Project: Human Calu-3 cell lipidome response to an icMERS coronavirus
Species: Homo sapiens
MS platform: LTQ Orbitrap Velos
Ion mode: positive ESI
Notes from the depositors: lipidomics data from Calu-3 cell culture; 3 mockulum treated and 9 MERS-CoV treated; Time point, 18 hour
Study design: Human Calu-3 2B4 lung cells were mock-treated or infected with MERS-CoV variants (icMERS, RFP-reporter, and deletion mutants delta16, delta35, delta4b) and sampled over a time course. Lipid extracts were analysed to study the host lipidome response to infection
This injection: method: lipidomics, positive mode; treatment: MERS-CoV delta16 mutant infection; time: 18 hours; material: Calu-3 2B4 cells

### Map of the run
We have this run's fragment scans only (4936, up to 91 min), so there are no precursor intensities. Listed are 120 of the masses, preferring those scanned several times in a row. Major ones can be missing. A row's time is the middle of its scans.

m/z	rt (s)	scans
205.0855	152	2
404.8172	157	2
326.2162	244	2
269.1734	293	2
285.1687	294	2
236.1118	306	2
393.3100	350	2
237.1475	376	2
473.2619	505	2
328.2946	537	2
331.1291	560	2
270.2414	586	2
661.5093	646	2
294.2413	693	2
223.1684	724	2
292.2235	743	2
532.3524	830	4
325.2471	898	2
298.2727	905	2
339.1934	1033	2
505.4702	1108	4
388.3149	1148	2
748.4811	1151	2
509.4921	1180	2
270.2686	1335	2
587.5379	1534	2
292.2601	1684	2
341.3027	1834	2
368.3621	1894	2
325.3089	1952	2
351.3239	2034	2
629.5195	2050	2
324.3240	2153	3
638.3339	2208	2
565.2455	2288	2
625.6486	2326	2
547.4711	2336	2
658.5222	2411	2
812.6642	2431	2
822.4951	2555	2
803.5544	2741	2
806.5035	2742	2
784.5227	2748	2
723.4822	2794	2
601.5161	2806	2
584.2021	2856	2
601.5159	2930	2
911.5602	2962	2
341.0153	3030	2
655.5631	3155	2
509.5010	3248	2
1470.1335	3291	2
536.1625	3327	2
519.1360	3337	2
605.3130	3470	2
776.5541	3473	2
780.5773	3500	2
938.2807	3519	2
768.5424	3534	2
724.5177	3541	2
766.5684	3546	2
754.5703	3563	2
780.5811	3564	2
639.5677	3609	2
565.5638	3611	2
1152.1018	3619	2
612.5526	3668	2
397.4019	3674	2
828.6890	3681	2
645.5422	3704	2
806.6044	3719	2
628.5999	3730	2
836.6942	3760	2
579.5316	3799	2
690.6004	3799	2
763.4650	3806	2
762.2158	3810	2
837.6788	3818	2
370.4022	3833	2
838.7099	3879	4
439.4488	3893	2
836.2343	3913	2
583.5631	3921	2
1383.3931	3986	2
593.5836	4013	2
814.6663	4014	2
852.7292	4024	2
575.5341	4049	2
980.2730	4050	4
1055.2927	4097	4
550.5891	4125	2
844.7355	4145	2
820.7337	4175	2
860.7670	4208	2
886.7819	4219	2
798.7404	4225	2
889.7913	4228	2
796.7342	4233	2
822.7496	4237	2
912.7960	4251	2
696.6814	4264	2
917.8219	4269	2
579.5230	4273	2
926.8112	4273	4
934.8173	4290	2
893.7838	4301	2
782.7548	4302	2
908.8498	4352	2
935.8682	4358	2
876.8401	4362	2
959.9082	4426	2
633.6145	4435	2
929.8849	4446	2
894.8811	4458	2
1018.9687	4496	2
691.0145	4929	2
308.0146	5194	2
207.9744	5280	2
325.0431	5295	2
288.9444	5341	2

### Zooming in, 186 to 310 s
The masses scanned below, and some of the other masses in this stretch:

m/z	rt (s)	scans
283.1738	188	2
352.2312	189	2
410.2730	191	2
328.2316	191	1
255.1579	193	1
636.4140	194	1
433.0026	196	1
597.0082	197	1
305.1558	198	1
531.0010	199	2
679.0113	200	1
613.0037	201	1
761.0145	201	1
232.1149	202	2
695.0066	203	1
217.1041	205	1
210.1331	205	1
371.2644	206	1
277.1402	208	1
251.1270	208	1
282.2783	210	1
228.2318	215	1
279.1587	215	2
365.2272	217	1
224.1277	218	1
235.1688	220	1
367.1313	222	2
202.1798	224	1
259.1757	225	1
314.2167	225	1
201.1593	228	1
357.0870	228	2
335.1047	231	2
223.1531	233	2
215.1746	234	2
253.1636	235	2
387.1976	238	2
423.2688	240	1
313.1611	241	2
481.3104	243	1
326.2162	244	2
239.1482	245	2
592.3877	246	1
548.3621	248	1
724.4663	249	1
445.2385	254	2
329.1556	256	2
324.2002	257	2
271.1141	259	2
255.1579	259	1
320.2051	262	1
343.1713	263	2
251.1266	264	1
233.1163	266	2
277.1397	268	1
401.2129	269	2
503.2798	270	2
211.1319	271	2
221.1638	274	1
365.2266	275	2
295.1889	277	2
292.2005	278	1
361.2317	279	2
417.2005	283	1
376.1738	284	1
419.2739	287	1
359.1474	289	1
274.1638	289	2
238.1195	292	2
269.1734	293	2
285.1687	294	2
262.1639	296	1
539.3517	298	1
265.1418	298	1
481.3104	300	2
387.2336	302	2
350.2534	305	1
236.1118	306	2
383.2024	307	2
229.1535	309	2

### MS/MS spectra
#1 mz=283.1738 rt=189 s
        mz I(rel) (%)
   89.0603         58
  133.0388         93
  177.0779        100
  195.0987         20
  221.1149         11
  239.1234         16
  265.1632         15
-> Fragments: 265.1632 C12H25O6+, 89.0603 C4H9O2+. The ion is C12H27O7+. Much of the strong signal is not assigned to this ion.

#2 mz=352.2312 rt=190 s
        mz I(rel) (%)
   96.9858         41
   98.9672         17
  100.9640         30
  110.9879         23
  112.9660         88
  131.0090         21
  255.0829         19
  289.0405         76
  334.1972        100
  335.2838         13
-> The ion is C16H34NO7+. This scan alone may not settle the call. Much of the strong signal is not assigned to this ion.

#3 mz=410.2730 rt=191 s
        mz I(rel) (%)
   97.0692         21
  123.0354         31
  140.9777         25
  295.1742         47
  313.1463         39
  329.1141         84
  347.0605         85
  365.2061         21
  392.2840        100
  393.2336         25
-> Tentative composition C19H40NO8+. This scan alone may not settle the call. Much of the strong signal is not assigned to this ion.

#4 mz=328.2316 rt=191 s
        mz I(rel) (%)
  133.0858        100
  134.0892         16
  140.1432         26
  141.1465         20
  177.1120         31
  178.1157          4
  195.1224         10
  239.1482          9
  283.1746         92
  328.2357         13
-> Precursor loses C2H7N to 283.1746. Fragments: 283.1746 C12H27O7+, 133.0858 C6H13O3+. Tentative composition C14H34NO7+. Confidence 0.81. Likely class: Organooxygen compounds.

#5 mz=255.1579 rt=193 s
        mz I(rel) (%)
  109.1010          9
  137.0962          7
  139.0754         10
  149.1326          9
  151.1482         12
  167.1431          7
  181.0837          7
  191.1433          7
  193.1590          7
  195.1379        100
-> Fragments: 195.1379 C12H19O2+, 151.1482 C11H19+, 139.0754 C8H11O2+. The ion is C14H23O4+. Confidence 0.99.

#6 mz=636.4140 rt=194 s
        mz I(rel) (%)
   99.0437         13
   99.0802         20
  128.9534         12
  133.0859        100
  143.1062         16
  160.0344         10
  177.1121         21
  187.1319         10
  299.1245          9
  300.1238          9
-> Fragments with one fitting formula: 133.0859 C6H13O3+, 99.0802 C6H11O+, 99.0437 C5H7O2+. Commonly read as 133.0859 (polyethylene glycol unit), though other structures fit. No formula scored well. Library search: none.

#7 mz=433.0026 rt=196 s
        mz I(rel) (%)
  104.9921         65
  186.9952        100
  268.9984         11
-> Reads as salt cluster ion (C10H15O10Na6+). Confidence 0.87.

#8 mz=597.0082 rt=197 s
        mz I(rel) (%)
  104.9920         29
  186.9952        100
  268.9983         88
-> Reads as salt cluster ion (C14H21O14Na8+). Confidence 0.94.

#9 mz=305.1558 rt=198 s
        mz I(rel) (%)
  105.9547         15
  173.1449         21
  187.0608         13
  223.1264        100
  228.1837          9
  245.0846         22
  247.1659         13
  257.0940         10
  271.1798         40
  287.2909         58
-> The ion is C12H26NaO7+. This ion alone may not settle the call. Much of the strong signal is not assigned to this ion.

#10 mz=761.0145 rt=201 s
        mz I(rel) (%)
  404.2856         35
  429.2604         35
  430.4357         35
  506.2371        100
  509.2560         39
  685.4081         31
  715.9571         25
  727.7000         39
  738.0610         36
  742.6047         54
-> Reads as salt cluster ion (C18H27O18Na10+). This scan alone may not settle the call. Confidence 0.84.

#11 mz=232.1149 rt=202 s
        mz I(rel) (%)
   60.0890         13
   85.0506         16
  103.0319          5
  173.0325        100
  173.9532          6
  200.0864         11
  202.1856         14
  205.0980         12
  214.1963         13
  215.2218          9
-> Tentative composition C8H19NNaO5+. This ion alone may not settle the call. Much of the strong signal is not assigned to this ion.

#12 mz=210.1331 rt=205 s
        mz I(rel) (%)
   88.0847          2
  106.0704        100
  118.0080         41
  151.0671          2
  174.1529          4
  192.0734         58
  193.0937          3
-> Tentative composition C8H20NO5+. This scan alone may not settle the call. Much of the strong signal is not assigned to this ion.

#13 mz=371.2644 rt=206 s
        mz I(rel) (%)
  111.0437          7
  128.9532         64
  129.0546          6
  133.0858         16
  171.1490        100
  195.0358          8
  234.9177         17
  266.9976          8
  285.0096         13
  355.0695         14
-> Fragments with one fitting formula: 171.1490 C9H19N2O+, 133.0858 C6H13O3+, 129.0546 C6H9O3+. Commonly read as 133.0858 (polyethylene glycol unit), though other structures fit. No formula scored well. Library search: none.

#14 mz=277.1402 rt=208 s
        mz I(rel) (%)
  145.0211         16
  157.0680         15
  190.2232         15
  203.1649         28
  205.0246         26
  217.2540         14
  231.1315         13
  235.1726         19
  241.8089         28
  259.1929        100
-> Tentative composition C14H22NaO4+. This ion alone may not settle the call. Much of the strong signal is not assigned to this ion.

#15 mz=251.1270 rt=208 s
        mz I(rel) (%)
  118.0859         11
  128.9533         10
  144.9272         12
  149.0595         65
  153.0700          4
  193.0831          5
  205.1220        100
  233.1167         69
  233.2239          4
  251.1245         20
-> Assigned ions: 233.1167 C14H17O3+, 205.1220 C13H17O2+. C14H19O4+; most likely C14H18O4 as [M+H]+. No structure assigned. Confidence 0.97. Likely class: Organooxygen compounds.
Candidates for C14H18O4 [M+H]+, with the chance of each:
5-(4-ethoxyphenyl)-3-methyl-5-oxopentanoic acid, CCOc1ccc(C(=O)CC(C)CC(=O)O)cc1, p=0.22
6-(4-ethoxyphenyl)-6-oxohexanoic acid, CCOc1ccc(C(=O)CCCCC(=O)O)cc1, p=0.17
none of these, p=0.61

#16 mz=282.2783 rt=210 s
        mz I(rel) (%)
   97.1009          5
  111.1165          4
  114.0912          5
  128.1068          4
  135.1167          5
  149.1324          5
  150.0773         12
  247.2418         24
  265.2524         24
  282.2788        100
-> Precursor loses NH3 to 265.2524, H2O + NH3 to 247.2418. A weak lead: FA 18:1 amide, C18H35NO, [M+H]+. Confidence 0.60.

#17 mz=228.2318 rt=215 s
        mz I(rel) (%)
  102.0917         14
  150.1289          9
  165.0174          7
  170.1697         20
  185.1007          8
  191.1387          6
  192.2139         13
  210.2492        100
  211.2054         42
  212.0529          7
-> Precursor loses NH3 to 211.2054. Fragments with one fitting formula: 102.0917 C5H12NO+. No formula scored well. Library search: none.

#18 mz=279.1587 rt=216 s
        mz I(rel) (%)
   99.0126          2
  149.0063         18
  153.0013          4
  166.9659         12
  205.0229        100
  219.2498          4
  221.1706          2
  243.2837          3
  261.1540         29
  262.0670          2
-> Tentative composition C16H23O4+. This scan alone may not settle the call. Much of the strong signal is not assigned to this ion.

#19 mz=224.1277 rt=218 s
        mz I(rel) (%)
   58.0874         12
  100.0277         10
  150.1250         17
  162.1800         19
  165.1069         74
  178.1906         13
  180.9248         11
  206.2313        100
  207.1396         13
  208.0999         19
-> Tentative composition C12H18NO3+. This scan alone may not settle the call. Much of the strong signal is not assigned to this ion.

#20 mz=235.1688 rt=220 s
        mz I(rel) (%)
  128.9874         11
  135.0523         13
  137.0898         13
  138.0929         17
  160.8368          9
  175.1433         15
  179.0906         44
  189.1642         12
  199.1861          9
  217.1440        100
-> Precursor loses CH2O2 to 189.1642. Tentative composition C15H23O2+. This scan alone may not settle the call. Much of the strong signal is not assigned to this ion.

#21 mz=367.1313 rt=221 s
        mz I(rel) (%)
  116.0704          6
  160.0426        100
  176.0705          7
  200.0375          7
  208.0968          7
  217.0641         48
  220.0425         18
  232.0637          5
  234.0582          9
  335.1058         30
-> Precursor loses CH4O to 335.1058. [M+H]+ of C17H22N2O5S, probably COC(=O)C(NC(=O)Cc1ccccc1)C1NC(C(=O)O)C(C)(C)S1. Confidence 0.72. Likely class: Carboxylic acids and derivatives.
Candidates for C17H22N2O5S [M+H]+, with the chance of each:
COC(=O)C(NC(=O)Cc1ccccc1)C1NC(C(=O)O)C(C)(C)S1, p=0.72
none of these, p=0.28

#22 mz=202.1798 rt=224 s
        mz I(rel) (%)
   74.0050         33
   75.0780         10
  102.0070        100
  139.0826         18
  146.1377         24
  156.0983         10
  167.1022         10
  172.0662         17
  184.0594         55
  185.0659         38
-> Tentative composition C11H24NO2+. This scan alone may not settle the call. Much of the strong signal is not assigned to this ion.

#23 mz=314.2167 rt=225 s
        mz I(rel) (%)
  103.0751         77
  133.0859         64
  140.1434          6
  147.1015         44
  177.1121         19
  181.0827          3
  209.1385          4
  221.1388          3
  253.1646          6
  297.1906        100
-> Precursor loses NH3 to 297.1906. Assigned product ions: 297.1906 C13H29O7+, 103.0751 C5H11O2+. Tentatively hexaethylene glycol monomethyl ether, COCCOCCOCCOCCOCCOCCO (C13H28O7, [M+NH4]+). Confidence 0.67.
Candidates for C13H28O7 [M+NH4]+, with the chance of each:
hexaethylene glycol monomethyl ether, COCCOCCOCCOCCOCCOCCO, p=0.67
none of these, p=0.33

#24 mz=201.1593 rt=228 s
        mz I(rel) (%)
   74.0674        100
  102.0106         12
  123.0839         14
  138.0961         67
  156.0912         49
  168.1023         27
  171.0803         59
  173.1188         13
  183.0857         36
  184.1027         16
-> No formula scored well. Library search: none.

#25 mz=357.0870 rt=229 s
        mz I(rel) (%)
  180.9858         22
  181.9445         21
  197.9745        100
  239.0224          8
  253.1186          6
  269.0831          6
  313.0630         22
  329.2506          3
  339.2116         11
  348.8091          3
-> Likely Penicillin G, CC1(C)SC2C(NC(=O)Cc3ccccc3)C(=O)N2C1C(=O)O or a close isomer (C16H18N2O4S, [M+Na]+). Confidence 0.82. Likely class: Peptidomimetics. This scan alone may not settle the call.

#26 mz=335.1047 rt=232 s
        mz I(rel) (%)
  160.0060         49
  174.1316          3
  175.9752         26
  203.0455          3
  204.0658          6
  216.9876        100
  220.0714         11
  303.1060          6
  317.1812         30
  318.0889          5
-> Elutes with scan 25, and the two masses fit one molecule, C16H18N2O4S, as [M+Na]+ there and [M+H]+ here. That would make the ion C16H19N2O4S+.

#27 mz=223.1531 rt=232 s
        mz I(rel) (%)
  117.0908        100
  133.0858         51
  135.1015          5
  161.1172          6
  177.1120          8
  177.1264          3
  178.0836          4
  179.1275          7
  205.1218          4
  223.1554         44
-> Fragment formulas: 179.1275 C8H19O4+, 177.1120 C8H17O4+, 133.0858 C6H13O3+, 117.0908 C6H13O2+. Tentatively 3,6,9,12-Tetraoxatetradecan-1-ol, CCOCCOCCOCCOCCO (C10H22O5, [M+H]+). Confidence 0.68.
Candidates for C10H22O5 [M+H]+, with the chance of each:
3,6,9,12-Tetraoxatetradecan-1-ol, CCOCCOCCOCCOCCO, p=0.68
none of these, p=0.32

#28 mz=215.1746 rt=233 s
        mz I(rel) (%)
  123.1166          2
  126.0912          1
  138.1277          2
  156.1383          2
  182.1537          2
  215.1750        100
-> Peaks explained: 156.1383 C9H18NO+, 138.1277 C9H16N+, 123.1166 C9H15+. Tentatively N-(1-hydroxy-2,2,6,6-tetramethylpiperidin-4-yl)acetamide, CC(=O)NC1CC(C)(C)N(O)C(C)(C)C1 (C11H22N2O2, [M+H]+). Confidence 0.65. Likely class: Piperidines.
Candidates for C11H22N2O2 [M+H]+, with the chance of each:
N-(1-hydroxy-2,2,6,6-tetramethylpiperidin-4-yl)acetamide, CC(=O)NC1CC(C)(C)N(O)C(C)(C)C1, p=0.65
N-(1-hydroxy-2,2,6,6-tetramethylpiperidin-3-yl)acetamide, CC(=O)NC1CCC(C)(C)N(O)C1(C)C, p=0.03
N-(1-hydroxy-2,2,5,6-tetramethylpiperidin-4-yl)acetamide, CC(=O)NC1CC(C)(C)N(O)C(C)C1C, p=0.03
none of these, p=0.29

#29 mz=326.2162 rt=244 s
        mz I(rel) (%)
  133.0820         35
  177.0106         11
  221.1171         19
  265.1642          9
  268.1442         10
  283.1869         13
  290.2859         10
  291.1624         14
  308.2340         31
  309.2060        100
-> The ion is C14H32NO7+. This scan alone may not settle the call. Much of the strong signal is not assigned to this ion.

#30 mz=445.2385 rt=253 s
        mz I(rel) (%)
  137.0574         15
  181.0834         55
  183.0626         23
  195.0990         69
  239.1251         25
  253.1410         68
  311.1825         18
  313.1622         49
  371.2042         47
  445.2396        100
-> Fragments: 253.1410 C12H22NaO4+, 195.0990 C9H16NaO3+. Tentative composition C20H38NaO9+. Confidence 0.69.

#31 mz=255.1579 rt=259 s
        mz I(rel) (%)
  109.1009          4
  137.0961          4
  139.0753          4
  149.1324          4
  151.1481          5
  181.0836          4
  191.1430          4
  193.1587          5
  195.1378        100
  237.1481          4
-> The ion is C14H23O4+. Confidence 0.99.

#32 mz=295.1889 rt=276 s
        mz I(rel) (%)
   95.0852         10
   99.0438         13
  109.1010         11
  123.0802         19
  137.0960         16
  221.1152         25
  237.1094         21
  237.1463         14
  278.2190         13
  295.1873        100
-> Tentative composition C17H27O4+. This scan alone may not settle the call. Confidence 0.79.

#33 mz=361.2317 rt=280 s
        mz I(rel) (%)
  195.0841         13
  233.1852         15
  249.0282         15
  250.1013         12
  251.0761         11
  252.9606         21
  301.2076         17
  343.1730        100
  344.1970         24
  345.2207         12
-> No formula scored well. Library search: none.

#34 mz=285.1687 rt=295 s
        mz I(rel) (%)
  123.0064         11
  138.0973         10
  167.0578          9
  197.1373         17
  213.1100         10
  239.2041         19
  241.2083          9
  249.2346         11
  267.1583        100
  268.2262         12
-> Precursor loses H2O to 267.1583. Tentatively Dihydroartemisinin, CC1CCC2C(C)C(O)OC3OC4(C)CCC1C32OO4 (C15H24O5, [M+H]+). Confidence 0.56. Likely class: Prenol lipids.
Candidates for C15H24O5 [M+H]+, with the chance of each:
Dihydroartemisinin, CC1CCC2C(C)C(O)OC3OC4(C)CCC1C32OO4, p=0.56
CC1CCC2C(CO)COC3OC4(C)CCC1C32OO4, p=0.12
CC1CCC2C(C)C(O)OC3OCC4(C)CC1C32OO4, p=0.09
none of these, p=0.23

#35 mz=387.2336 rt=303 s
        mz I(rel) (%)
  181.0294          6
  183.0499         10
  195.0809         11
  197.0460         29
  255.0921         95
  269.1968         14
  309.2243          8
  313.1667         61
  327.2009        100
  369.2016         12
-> Tentative composition C18H36NaO7+. This scan alone may not settle the call. Much of the strong signal is not assigned to this ion.

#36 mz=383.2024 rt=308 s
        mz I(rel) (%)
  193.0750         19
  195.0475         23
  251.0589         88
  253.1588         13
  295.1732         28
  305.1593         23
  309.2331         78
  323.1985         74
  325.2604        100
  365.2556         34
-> Tentative composition C18H32NaO7+. This scan alone may not settle the call. Much of the strong signal is not assigned to this ion.

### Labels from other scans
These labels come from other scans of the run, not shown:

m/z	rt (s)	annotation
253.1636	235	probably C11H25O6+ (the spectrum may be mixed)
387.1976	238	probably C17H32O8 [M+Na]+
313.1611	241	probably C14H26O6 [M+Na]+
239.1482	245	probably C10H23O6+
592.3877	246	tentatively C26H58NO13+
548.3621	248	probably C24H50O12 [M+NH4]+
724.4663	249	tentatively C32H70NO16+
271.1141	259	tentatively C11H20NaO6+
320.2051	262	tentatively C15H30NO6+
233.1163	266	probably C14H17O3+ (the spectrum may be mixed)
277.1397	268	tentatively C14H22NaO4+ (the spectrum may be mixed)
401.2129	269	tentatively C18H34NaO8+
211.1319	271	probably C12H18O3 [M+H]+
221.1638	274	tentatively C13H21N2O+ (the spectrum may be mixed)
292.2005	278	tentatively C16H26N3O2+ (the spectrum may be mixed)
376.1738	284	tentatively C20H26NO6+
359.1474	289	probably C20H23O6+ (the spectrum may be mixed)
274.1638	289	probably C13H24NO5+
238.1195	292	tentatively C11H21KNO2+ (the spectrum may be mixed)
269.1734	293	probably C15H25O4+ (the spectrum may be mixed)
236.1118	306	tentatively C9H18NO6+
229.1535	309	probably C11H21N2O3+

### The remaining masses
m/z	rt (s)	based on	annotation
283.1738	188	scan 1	probably C12H27O7+ (the spectrum may be mixed)
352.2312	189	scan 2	probably C16H34NO7+ (the spectrum may be mixed)
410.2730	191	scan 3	tentatively C19H40NO8+ (the spectrum may be mixed)
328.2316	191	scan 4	tentatively C14H34NO7+
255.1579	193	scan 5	C14H23O4+
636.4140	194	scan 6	not assigned
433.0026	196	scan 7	probably a salt cluster ion
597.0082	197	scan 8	probably a salt cluster ion
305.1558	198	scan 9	probably C12H26NaO7+ (the spectrum may be mixed)
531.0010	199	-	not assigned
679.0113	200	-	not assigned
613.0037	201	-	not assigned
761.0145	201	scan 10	probably a salt cluster ion
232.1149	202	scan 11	tentatively C8H19NNaO5+ (the spectrum may be mixed)
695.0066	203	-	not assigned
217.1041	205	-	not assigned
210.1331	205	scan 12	tentatively C8H20NO5+ (the spectrum may be mixed)
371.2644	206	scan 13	not assigned
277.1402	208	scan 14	tentatively C14H22NaO4+ (the spectrum may be mixed)
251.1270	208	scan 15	probably C14H18O4 [M+H]+
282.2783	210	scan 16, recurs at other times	tentatively FA 18:1 amide, C18H35NO [M+H]+, usually a lab contaminant (perhaps background, or a peak's tail)
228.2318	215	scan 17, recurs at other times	not assigned (perhaps background, or a peak's tail)
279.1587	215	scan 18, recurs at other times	tentatively C16H23O4+ (the spectrum may be mixed) (perhaps background, or a peak's tail)
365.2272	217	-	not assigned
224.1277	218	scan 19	tentatively C12H18NO3+ (the spectrum may be mixed)
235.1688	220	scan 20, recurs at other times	tentatively C15H23O2+ (the spectrum may be mixed) (perhaps background, or a peak's tail)
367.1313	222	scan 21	likely COC(=O)C(NC(=O)Cc1ccccc1)C1NC(C(=O)O)C(C)(C)S1, C17H22N2O5S [M+H]+
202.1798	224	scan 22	tentatively C11H24NO2+ (the spectrum may be mixed)
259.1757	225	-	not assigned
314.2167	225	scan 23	tentatively hexaethylene glycol monomethyl ether, C13H28O7 [M+NH4]+, usually a lab contaminant
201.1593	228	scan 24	not assigned
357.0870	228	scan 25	likely Penicillin G or an isomer, C16H18N2O4S [M+Na]+
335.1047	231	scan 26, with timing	probably [M+H]+ of the molecule that gives 357.0870 (likely Penicillin G or an isomer)
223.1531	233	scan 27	tentatively 3,6,9,12-Tetraoxatetradecan-1-ol, C10H22O5 [M+H]+, usually a lab contaminant
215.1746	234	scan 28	tentatively N-(1-hydroxy-2,2,6,6-tetramethylpiperidin-4-yl)acetamide, C11H22N2O2 [M+H]+, usually a lab contaminant
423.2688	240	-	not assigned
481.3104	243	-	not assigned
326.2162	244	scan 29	probably C14H32NO7+ (the spectrum may be mixed)
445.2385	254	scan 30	tentatively C20H38NaO9+
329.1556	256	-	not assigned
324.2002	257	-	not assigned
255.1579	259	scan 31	C14H23O4+
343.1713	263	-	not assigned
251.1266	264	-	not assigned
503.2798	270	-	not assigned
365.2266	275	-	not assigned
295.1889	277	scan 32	tentatively C17H27O4+
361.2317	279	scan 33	not assigned
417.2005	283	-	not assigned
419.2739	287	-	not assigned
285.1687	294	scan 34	tentatively Dihydroartemisinin, C15H24O5 [M+H]+
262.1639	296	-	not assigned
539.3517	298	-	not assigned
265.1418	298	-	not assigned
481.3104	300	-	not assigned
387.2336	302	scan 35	tentatively C18H36NaO7+ (the spectrum may be mixed)
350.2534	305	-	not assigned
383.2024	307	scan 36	tentatively C18H32NaO7+ (the spectrum may be mixed)

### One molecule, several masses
- At 228 s, 2 masses probably come from one molecule, likely Penicillin G or an isomer (C16H18N2O4S): 357.0870 [M+Na]+ and 335.1047 [M+H]+.